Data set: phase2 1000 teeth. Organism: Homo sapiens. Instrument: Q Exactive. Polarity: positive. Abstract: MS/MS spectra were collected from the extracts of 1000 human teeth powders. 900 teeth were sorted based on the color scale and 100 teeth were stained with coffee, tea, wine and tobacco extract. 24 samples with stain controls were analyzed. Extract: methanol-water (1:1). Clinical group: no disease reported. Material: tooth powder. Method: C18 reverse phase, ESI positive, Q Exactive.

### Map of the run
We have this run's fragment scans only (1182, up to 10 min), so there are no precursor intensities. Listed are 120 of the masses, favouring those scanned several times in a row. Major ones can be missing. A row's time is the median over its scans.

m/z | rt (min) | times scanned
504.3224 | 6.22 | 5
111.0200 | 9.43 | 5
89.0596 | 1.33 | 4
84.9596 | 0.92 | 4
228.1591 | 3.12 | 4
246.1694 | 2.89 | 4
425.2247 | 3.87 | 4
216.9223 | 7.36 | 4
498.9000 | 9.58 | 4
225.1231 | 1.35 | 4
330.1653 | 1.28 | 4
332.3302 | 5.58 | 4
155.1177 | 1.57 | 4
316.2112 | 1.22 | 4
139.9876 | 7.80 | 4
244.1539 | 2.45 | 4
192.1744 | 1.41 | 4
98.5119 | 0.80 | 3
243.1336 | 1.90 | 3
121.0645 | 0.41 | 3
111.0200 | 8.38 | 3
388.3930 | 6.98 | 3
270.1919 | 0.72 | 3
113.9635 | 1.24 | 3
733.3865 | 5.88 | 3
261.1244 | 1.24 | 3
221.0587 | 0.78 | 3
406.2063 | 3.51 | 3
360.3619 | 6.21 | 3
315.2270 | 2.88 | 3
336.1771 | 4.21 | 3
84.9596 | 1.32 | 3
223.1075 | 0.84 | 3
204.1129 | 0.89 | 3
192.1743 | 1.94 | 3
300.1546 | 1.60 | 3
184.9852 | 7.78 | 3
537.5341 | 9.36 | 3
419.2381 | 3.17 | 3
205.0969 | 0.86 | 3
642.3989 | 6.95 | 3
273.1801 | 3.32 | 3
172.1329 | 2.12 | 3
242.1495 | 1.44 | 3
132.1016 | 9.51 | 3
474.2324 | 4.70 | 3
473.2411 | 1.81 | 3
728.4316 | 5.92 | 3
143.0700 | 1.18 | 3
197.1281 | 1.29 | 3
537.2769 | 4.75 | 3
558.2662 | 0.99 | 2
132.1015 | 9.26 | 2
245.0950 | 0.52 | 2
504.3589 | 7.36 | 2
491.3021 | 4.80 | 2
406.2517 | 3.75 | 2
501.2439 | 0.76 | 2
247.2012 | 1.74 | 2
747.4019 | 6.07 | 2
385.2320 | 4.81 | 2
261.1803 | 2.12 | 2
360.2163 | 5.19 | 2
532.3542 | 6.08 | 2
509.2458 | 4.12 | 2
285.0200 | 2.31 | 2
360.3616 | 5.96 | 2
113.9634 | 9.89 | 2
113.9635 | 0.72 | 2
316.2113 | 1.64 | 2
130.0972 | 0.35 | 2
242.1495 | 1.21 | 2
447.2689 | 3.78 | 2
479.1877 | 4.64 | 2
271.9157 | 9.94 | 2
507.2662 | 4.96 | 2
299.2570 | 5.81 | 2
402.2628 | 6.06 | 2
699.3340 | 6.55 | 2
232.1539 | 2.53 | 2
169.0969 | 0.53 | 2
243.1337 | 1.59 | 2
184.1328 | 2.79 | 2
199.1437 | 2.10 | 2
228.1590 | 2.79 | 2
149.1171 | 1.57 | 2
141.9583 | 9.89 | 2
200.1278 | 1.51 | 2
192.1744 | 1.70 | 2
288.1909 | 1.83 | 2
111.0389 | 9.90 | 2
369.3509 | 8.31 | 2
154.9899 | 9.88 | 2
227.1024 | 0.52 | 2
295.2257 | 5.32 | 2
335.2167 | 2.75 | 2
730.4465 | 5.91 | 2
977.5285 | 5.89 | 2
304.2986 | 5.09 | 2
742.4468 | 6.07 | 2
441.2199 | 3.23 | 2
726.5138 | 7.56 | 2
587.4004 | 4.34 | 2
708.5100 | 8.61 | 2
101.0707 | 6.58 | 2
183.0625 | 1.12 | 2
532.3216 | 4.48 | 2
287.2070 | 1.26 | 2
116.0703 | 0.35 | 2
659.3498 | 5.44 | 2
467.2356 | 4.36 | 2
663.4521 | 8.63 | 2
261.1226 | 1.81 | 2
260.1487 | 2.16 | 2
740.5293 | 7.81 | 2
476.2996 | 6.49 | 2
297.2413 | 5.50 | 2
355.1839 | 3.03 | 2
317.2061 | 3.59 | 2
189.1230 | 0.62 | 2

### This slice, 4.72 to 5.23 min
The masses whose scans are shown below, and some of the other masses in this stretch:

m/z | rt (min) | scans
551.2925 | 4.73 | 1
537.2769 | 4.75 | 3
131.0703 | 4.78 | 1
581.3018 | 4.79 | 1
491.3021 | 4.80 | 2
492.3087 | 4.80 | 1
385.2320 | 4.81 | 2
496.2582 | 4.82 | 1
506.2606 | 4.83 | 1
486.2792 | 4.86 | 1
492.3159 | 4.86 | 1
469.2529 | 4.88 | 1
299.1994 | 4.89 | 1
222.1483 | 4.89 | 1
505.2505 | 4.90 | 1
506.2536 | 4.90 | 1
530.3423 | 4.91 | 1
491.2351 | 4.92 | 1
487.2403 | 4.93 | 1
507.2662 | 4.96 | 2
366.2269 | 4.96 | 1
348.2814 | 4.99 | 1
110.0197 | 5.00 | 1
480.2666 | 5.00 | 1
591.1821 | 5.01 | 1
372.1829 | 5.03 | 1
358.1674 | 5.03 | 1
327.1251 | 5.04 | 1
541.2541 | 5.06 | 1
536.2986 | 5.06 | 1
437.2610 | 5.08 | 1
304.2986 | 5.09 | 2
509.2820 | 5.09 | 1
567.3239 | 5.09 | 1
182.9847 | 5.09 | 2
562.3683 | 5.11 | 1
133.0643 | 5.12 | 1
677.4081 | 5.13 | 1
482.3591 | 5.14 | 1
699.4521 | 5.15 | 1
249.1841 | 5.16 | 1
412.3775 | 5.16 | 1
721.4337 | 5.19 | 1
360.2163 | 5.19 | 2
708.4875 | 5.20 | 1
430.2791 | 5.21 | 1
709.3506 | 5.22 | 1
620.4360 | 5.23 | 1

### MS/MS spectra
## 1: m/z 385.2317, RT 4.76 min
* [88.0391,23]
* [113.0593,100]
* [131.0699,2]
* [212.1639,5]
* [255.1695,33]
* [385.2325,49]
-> [M+H]+ of C19H32N2O6; a weak lead is C=C(C)C(=O)OCCOC(=O)NC1CC(C)(C)CC(C)(CNC(=O)OC)C1 or something close to it. Estimated probability 0.51. Likely class: Carboxylic acids and derivatives.
Annotated peaks:
88.0391: C3H6NO2+
113.0593: C6H9O2+
212.1639: C12H22NO2+
255.1695: C13H23N2O3+
385.2325: C19H33N2O6+ precursor
Possible structures for C19H32N2O6 [M+H]+ (probability):
C=C(C)C(=O)OCCOC(=O)NC1CC(C)(C)CC(C)(CNC(=O)OC)C1 (0.41)
C=C(C)C(=O)OCCOC(=O)NCC1(C)CC(NC(=O)OC)CC(C)(C)C1 (in silico) (0.08)
other (0.51)

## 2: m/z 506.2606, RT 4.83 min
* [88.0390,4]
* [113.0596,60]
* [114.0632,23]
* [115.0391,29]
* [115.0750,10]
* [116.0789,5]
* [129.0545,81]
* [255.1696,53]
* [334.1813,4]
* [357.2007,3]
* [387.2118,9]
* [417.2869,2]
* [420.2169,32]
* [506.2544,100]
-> By mass alone: 129.0545 C6H9O3+, 115.0750 C6H11O2+, 115.0391 C5H7O3+, 113.0596 C6H9O2+. No confident formula. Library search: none.

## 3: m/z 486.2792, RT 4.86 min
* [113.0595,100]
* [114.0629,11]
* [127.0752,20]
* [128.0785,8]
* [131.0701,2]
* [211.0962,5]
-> By mass alone: 127.0752 C7H11O2+, 113.0595 C6H9O2+. No confident formula. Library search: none.

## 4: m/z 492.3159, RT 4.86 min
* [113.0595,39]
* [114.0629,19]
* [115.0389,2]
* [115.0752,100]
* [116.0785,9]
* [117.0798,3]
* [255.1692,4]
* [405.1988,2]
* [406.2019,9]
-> By mass alone: 115.0752 C6H11O2+, 113.0595 C6H9O2+. No confident formula. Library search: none.

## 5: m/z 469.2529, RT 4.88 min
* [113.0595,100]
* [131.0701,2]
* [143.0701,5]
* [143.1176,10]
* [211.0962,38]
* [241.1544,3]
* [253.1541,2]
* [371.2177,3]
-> Tentative formulas, best first: C23H37N2O8+, score 0.71. Under C23H37N2O8+: peaks explained: 211.0962 C11H15O4+, 143.1176 C7H15N2O+, 143.0701 C7H11O3+, 113.0595 C6H9O2+. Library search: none.

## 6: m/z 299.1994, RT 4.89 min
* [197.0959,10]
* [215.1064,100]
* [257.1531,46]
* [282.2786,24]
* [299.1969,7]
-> C20H27O2+; most likely C20H26O2 as [M+H]+. No structure assigned. Estimated probability 0.80.
Annotated peaks:
197.0959: C14H13O+
215.1064: C14H15O2+ loss of C6H12
257.1531: C17H21O2+ loss of C3H6
299.1969: C20H27O2+ precursor
Possible structures for C20H26O2 [M+H]+ (probability):
Cc1cc(O)c(C(C)C)cc1-c1cc(C(C)C)c(O)cc1C (0.27)
Cc1cc(O)c(-c2c(O)cc(C)cc2C(C)C)c(C(C)C)c1 (0.06)
Cc1cc(-c2cc(C)cc(C(C)C)c2O)c(O)c(C(C)C)c1 (0.06)
Cc1cc(-c2cc(C)c(O)cc2C(C)C)c(C(C)C)cc1O (0.05)
Cc1cc(-c2cc(C)c(O)c(C(C)C)c2)cc(C(C)C)c1O (0.04)
other (0.52)

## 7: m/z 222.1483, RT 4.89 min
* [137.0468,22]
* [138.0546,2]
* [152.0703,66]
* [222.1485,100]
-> Composition C13H20NO2+; not identified further. Estimated probability 1.00. Likely class: Benzene and substituted derivatives.
Annotated peaks:
137.0468: C7H7NO2+•
152.0703: C8H10NO2+ loss of C5H10
222.1485: C13H20NO2+ precursor

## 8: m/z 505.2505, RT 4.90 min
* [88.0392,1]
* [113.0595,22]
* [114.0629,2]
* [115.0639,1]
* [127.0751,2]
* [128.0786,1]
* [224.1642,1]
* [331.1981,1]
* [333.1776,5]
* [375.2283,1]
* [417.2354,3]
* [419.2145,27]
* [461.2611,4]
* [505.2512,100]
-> Mass differences fit CO2 to 461.2611. By mass alone: 127.0751 C7H11O2+, 113.0595 C6H9O2+. No confident formula. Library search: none.

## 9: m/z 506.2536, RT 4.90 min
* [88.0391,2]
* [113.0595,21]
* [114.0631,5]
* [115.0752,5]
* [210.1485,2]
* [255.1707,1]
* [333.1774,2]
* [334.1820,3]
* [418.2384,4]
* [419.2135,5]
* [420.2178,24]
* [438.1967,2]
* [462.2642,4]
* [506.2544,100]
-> Mass differences fit CO2 to 462.2642. By mass alone: 115.0752 C6H11O2+, 113.0595 C6H9O2+, 88.0391 C3H6NO2+. No confident formula. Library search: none.

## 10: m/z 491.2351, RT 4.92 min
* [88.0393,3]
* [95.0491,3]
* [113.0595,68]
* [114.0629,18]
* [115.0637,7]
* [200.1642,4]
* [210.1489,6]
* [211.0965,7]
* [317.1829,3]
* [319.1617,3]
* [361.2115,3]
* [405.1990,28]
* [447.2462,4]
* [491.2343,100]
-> Best ion formula, uncertain: C23H36N2NaO8+. Estimated probability 0.66. Likely class: Carboxylic acids and derivatives.
Annotated peaks:
88.0393: C3H6NO2+
95.0491: C6H7O+
113.0595: C6H9O2+
200.1642: C11H22NO2+
210.1489: C12H20NO2+
211.0965: C11H15O4+
317.1829: C16H26N2NaO3+
319.1617: C15H24N2NaO4+
361.2115: C20H29N2O4+
405.1990: C19H30N2NaO6+ loss of C4H6O2
447.2462: C22H36N2NaO6+ loss of CO2
491.2343: C23H36N2NaO8+ precursor

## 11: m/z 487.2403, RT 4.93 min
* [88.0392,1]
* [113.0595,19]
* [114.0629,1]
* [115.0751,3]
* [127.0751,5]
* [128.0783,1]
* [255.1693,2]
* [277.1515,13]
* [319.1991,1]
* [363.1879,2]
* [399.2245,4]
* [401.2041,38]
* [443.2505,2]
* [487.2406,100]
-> Best ion formula, uncertain: C24H36N2NaO7+. Estimated probability 0.69.
Annotated peaks:
113.0595: C6H9O2+
115.0751: C6H11O2+
127.0751: C7H11O2+
255.1693: C13H23N2O3+
277.1515: C13H22N2NaO3+
363.1879: C17H28N2NaO5+
399.2245: C21H32N2NaO4+ loss of C3H4O3
401.2041: C20H30N2NaO5+ loss of C4H6O2
443.2505: C23H36N2NaO5+ loss of CO2
487.2406: C24H36N2NaO7+ precursor

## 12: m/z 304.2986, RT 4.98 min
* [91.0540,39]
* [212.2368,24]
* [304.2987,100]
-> Benzododecinium, CCCCCCCCCCCC[N+](C)(C)Cc1ccccc1 or a close isomer (C21H38N, [M]+). Estimated probability 0.97. Likely class: Benzene and substituted derivatives.
Annotated peaks:
91.0540: C7H7+
212.2368: C14H30N+ loss of C7H8
304.2987: C21H38N+ precursor

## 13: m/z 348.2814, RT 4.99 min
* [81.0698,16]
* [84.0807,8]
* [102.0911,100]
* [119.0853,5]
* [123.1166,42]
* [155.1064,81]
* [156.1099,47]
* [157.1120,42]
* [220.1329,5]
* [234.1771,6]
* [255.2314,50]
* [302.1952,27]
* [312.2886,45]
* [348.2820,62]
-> By mass alone: 123.1166 C9H15+, 119.0853 C9H11+, 102.0911 C5H12NO+, 84.0807 C5H10N+, 81.0698 C6H9+. No confident formula. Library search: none.

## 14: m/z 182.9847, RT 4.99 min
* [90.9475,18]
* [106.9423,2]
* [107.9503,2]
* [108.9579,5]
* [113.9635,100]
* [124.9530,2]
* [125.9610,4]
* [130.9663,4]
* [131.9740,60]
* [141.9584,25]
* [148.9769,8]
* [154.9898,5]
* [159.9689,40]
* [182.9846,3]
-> Likely inorganic or metal-containing ion. Estimated probability 0.80.

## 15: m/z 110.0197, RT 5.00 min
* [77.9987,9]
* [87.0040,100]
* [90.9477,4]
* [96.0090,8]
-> Likely inorganic or metal-containing ion. A better scan would help confirm this. Estimated probability 0.90.

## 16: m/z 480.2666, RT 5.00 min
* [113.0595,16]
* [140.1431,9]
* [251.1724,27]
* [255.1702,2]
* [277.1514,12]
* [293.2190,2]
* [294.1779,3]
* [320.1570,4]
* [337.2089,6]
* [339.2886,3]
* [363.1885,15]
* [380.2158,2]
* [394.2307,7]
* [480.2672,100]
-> Best ion formula, uncertain: C22H39N3NaO7+. Estimated probability 0.63.
Annotated peaks:
113.0595: C6H9O2+
140.1431: C9H18N+
251.1724: C12H24N2NaO2+
255.1702: C13H23N2O3+
277.1514: C13H22N2NaO3+
293.2190: C15H30N2NaO2+
294.1779: C13H25N3NaO3+
320.1570: C14H23N3NaO4+
337.2089: C16H30N2NaO4+
339.2886: C21H39O3+
363.1885: C17H28N2NaO5+
394.2307: C18H33N3NaO5+ loss of C4H6O2
480.2672: C22H39N3NaO7+ precursor
Possible structures for C22H39N3O7 [M+Na]+ (probability):
CC(C)C(NC(=O)OC(C)(C)C)C(=O)NCC1CCC(C(=O)NC(C(=O)O)C(C)O)CC1 (0.14)
other (0.86)

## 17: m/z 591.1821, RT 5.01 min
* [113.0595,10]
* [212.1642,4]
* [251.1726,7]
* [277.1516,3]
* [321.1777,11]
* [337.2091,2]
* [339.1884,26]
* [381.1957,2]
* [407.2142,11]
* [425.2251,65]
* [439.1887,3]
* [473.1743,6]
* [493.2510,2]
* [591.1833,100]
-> By mass alone: 113.0595 C6H9O2+. Tentative formulas, best first: C28H35N2O8S2+, score 0.32. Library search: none.

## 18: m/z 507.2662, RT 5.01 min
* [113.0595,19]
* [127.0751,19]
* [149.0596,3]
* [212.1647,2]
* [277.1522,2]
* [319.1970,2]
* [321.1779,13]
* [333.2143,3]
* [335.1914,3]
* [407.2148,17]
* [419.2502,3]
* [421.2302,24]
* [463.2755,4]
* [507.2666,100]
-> C24H40N2NaO8+; most likely C24H40N2O8 as [M+Na]+. No structure assigned. Estimated probability 0.91. Likely class: Carboxylic acids and derivatives.
Annotated peaks:
113.0595: C6H9O2+
127.0751: C7H11O2+
149.0596: C9H9O2+
212.1647: C12H22NO2+
277.1522: C13H22N2NaO3+
321.1779: C15H26N2NaO4+
333.2143: C17H30N2NaO3+
407.2148: C19H32N2NaO6+
419.2502: C21H36N2NaO5+ loss of C3H4O3
421.2302: C20H34N2NaO6+ loss of C4H6O2
463.2755: C23H40N2NaO6+ loss of CO2
507.2666: C24H40N2NaO8+ precursor
Possible structures for C24H40N2O8 [M+Na]+ (probability):
C=C(C)C(=O)OCCCOC(=O)NCCC(C)(C)CC(C)CNC(=O)OCCOC(=O)C(=C)C (in silico) (0.09)
C=C(C)C(=O)OCCOC(=O)NCC(C)CC(C)(C)CCNC(=O)OCC(C)OC(=O)C(=C)C (0.04)
C=C(C)C(=O)OCCOC(=O)NCCCCCCCCCCNC(=O)OCCOC(=O)C(=C)C (0.04)
other (0.83)

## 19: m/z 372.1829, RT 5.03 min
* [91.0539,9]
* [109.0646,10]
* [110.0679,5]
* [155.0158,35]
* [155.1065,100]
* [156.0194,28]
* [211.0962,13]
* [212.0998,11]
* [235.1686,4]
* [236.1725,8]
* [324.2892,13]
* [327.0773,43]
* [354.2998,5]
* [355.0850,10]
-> Best ion formula, uncertain: C18H30NO5S+. Estimated probability 0.53.
Annotated peaks:
91.0539: C7H7+
109.0646: C7H9O+
155.0158: C7H7O2S+
155.1065: C9H15O2+
211.0962: C11H15O4+
235.1686: C15H23O2+

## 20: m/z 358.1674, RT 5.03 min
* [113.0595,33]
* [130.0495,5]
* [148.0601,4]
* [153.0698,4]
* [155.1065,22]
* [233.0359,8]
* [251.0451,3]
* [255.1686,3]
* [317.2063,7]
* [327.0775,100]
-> By mass alone: 155.1065 C9H15O2+, 113.0595 C6H9O2+. No confident formula. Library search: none.

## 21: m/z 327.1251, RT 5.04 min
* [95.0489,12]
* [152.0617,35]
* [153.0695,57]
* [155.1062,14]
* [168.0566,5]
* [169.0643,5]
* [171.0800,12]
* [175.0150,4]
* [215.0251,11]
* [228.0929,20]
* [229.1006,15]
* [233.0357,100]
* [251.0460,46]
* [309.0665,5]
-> By mass alone: 155.1062 C9H15O2+, 95.0489 C6H7O+. No confident formula. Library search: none.

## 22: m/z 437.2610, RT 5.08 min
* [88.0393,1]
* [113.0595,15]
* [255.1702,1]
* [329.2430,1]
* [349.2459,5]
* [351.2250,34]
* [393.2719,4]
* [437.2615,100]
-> Mass differences fit CO2 to 393.2719. By mass alone: 113.0595 C6H9O2+. Tentative formulas, best first: C21H38N2NaO6+, score 0.26. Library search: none.

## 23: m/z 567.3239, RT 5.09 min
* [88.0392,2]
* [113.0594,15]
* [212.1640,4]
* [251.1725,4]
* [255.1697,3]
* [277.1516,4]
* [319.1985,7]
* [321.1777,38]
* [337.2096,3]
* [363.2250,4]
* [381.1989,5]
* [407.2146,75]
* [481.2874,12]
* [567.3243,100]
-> By mass alone: 113.0594 C6H9O2+. Tentative formulas, best first: C27H48N2NaO9+, score 0.10. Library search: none.

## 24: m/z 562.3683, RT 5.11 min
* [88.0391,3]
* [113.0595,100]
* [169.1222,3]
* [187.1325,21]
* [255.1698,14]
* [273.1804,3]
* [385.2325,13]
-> By mass alone: 113.0595 C6H9O2+. Tentative formulas, best first: C27H52N3O9+, score 0.11. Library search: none.

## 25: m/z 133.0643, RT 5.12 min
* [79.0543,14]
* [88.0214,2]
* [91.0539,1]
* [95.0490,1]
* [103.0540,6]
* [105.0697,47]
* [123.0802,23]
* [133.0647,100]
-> Composition C9H9O+; not identified further. Estimated probability 1.00. Likely class: Benzene and substituted derivatives.
Annotated peaks:
79.0543: C6H7+ loss of C3H2O
103.0540: C8H7+ loss of CH2O
105.0697: C8H9+ loss of CO
133.0647: C9H9O+ precursor

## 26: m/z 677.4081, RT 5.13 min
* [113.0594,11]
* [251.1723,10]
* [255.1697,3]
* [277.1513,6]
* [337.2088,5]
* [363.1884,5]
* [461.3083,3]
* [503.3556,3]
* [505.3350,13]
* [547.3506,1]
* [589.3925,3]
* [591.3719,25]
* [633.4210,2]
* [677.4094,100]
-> Best ion formula, uncertain: C33H58N4NaO9+. Estimated probability 0.53.
Annotated peaks:
113.0594: C6H9O2+
251.1723: C12H24N2NaO2+
255.1697: C13H23N2O3+
363.1884: C17H28N2NaO5+
589.3925: C30H54N4NaO6+ loss of C3H4O3
633.4210: C32H58N4NaO7+ loss of CO2
677.4094: C33H58N4NaO9+ precursor

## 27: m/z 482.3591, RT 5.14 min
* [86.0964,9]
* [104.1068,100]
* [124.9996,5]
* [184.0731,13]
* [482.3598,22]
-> Probably LPC O-16:0, C24H52NO6P, as [M+H]+. Estimated probability 0.84.
Annotated peaks:
86.0964: C5H12N+
104.1068: C5H14NO+
124.9996: C2H6O4P+
184.0731: C5H15NO4P+
482.3598: C24H53NO6P+ precursor

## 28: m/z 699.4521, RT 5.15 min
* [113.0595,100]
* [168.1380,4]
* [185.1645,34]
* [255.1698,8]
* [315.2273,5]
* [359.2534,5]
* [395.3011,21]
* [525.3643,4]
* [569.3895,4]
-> Best ion formula, uncertain: C35H63N4O10+. Estimated probability 0.51.
Annotated peaks:
113.0595: C6H9O2+
168.1380: C10H18NO+
185.1645: C10H21N2O+
255.1698: C13H23N2O3+
315.2273: C16H31N2O4+
359.2534: C18H35N2O5+

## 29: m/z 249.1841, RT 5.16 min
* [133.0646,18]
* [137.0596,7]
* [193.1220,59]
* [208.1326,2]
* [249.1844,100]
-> Composition C16H25O2+; not identified further. Estimated probability 1.00.
Annotated peaks:
133.0646: C9H9O+
137.0596: C8H9O2+
193.1220: C12H17O2+ loss of C4H8
249.1844: C16H25O2+ precursor

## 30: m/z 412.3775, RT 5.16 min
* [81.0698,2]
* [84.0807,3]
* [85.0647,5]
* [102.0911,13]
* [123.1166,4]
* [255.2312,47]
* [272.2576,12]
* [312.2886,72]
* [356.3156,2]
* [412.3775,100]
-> C25H50NO3+; most likely C25H49NO3 as [M+H]+. No structure assigned. Estimated probability 0.90. Likely class: Fatty Acyls.
Annotated peaks:
85.0647: C5H9O+
102.0911: C5H12NO+
123.1166: C9H15+
255.2312: C16H31O2+
272.2576: C16H34NO2+
312.2886: C19H38NO2+
412.3775: C25H50NO3+ precursor
Possible structures for C25H49NO3 [M+H]+ (probability):
CCCCCCCCCCCCCC(=O)OCCN1C(C)(C)CC(O)CC1(C)C (in silico) (0.18)
other (0.82)

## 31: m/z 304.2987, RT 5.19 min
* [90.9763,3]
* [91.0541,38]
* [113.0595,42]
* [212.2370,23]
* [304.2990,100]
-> Composition C21H38N+; not identified further. Estimated probability 0.97. Likely class: Benzene and substituted derivatives.
Annotated peaks:
91.0541: C7H7+
212.2370: C14H30N+ loss of C7H8
304.2990: C21H38N+ precursor

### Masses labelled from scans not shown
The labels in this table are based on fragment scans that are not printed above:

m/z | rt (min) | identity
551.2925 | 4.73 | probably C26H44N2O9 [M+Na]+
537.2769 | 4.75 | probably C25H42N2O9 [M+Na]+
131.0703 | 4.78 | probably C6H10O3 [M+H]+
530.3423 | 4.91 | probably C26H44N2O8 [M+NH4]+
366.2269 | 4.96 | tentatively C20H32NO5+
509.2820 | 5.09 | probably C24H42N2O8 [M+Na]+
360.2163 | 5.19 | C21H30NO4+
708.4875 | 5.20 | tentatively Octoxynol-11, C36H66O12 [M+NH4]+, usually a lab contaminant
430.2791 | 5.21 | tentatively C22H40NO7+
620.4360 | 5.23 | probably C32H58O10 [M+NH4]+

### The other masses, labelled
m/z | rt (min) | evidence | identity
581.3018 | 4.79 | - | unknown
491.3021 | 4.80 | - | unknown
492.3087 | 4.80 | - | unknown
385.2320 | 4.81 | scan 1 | tentatively C=C(C)C(=O)OCCOC(=O)NC1CC(C)(C)CC(C)(CNC(=O)OC)C1 or an isomer, C19H32N2O6 [M+H]+, usually a lab contaminant
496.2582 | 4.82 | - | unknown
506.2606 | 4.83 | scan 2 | unknown
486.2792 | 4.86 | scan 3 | unknown
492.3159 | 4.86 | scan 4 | unknown
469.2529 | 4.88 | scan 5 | unknown
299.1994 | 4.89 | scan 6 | probably C20H26O2 [M+H]+
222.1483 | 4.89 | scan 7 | C13H20NO2+
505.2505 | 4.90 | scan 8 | unknown
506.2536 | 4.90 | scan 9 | unknown
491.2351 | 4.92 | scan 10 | tentatively C23H36N2NaO8+
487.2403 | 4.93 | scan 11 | tentatively C24H36N2NaO7+
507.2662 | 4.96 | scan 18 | probably C24H40N2O8 [M+Na]+
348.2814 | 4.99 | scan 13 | unknown
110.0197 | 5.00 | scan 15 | probably an inorganic or metal-containing ion
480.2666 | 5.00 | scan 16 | tentatively C22H39N3NaO7+
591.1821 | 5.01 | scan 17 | unknown
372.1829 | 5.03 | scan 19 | tentatively C18H30NO5S+
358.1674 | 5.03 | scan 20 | unknown
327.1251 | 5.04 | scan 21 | unknown
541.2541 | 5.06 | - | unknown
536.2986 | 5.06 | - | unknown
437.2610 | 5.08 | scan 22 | unknown
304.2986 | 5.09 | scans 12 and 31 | Benzododecinium or an isomer, C21H38N [M]+, usually a lab contaminant
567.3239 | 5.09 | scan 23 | unknown
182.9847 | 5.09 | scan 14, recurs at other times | probably an inorganic or metal-containing ion (perhaps background, or a peak's tail)
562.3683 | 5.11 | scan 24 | unknown
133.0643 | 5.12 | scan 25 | C9H9O+
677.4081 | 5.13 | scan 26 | tentatively C33H58N4NaO9+
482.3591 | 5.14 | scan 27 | likely LPC O-16:0, C24H52NO6P [M+H]+
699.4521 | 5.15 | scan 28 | tentatively C35H63N4O10+
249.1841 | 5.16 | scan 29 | C16H25O2+
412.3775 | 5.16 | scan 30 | probably C25H49NO3 [M+H]+
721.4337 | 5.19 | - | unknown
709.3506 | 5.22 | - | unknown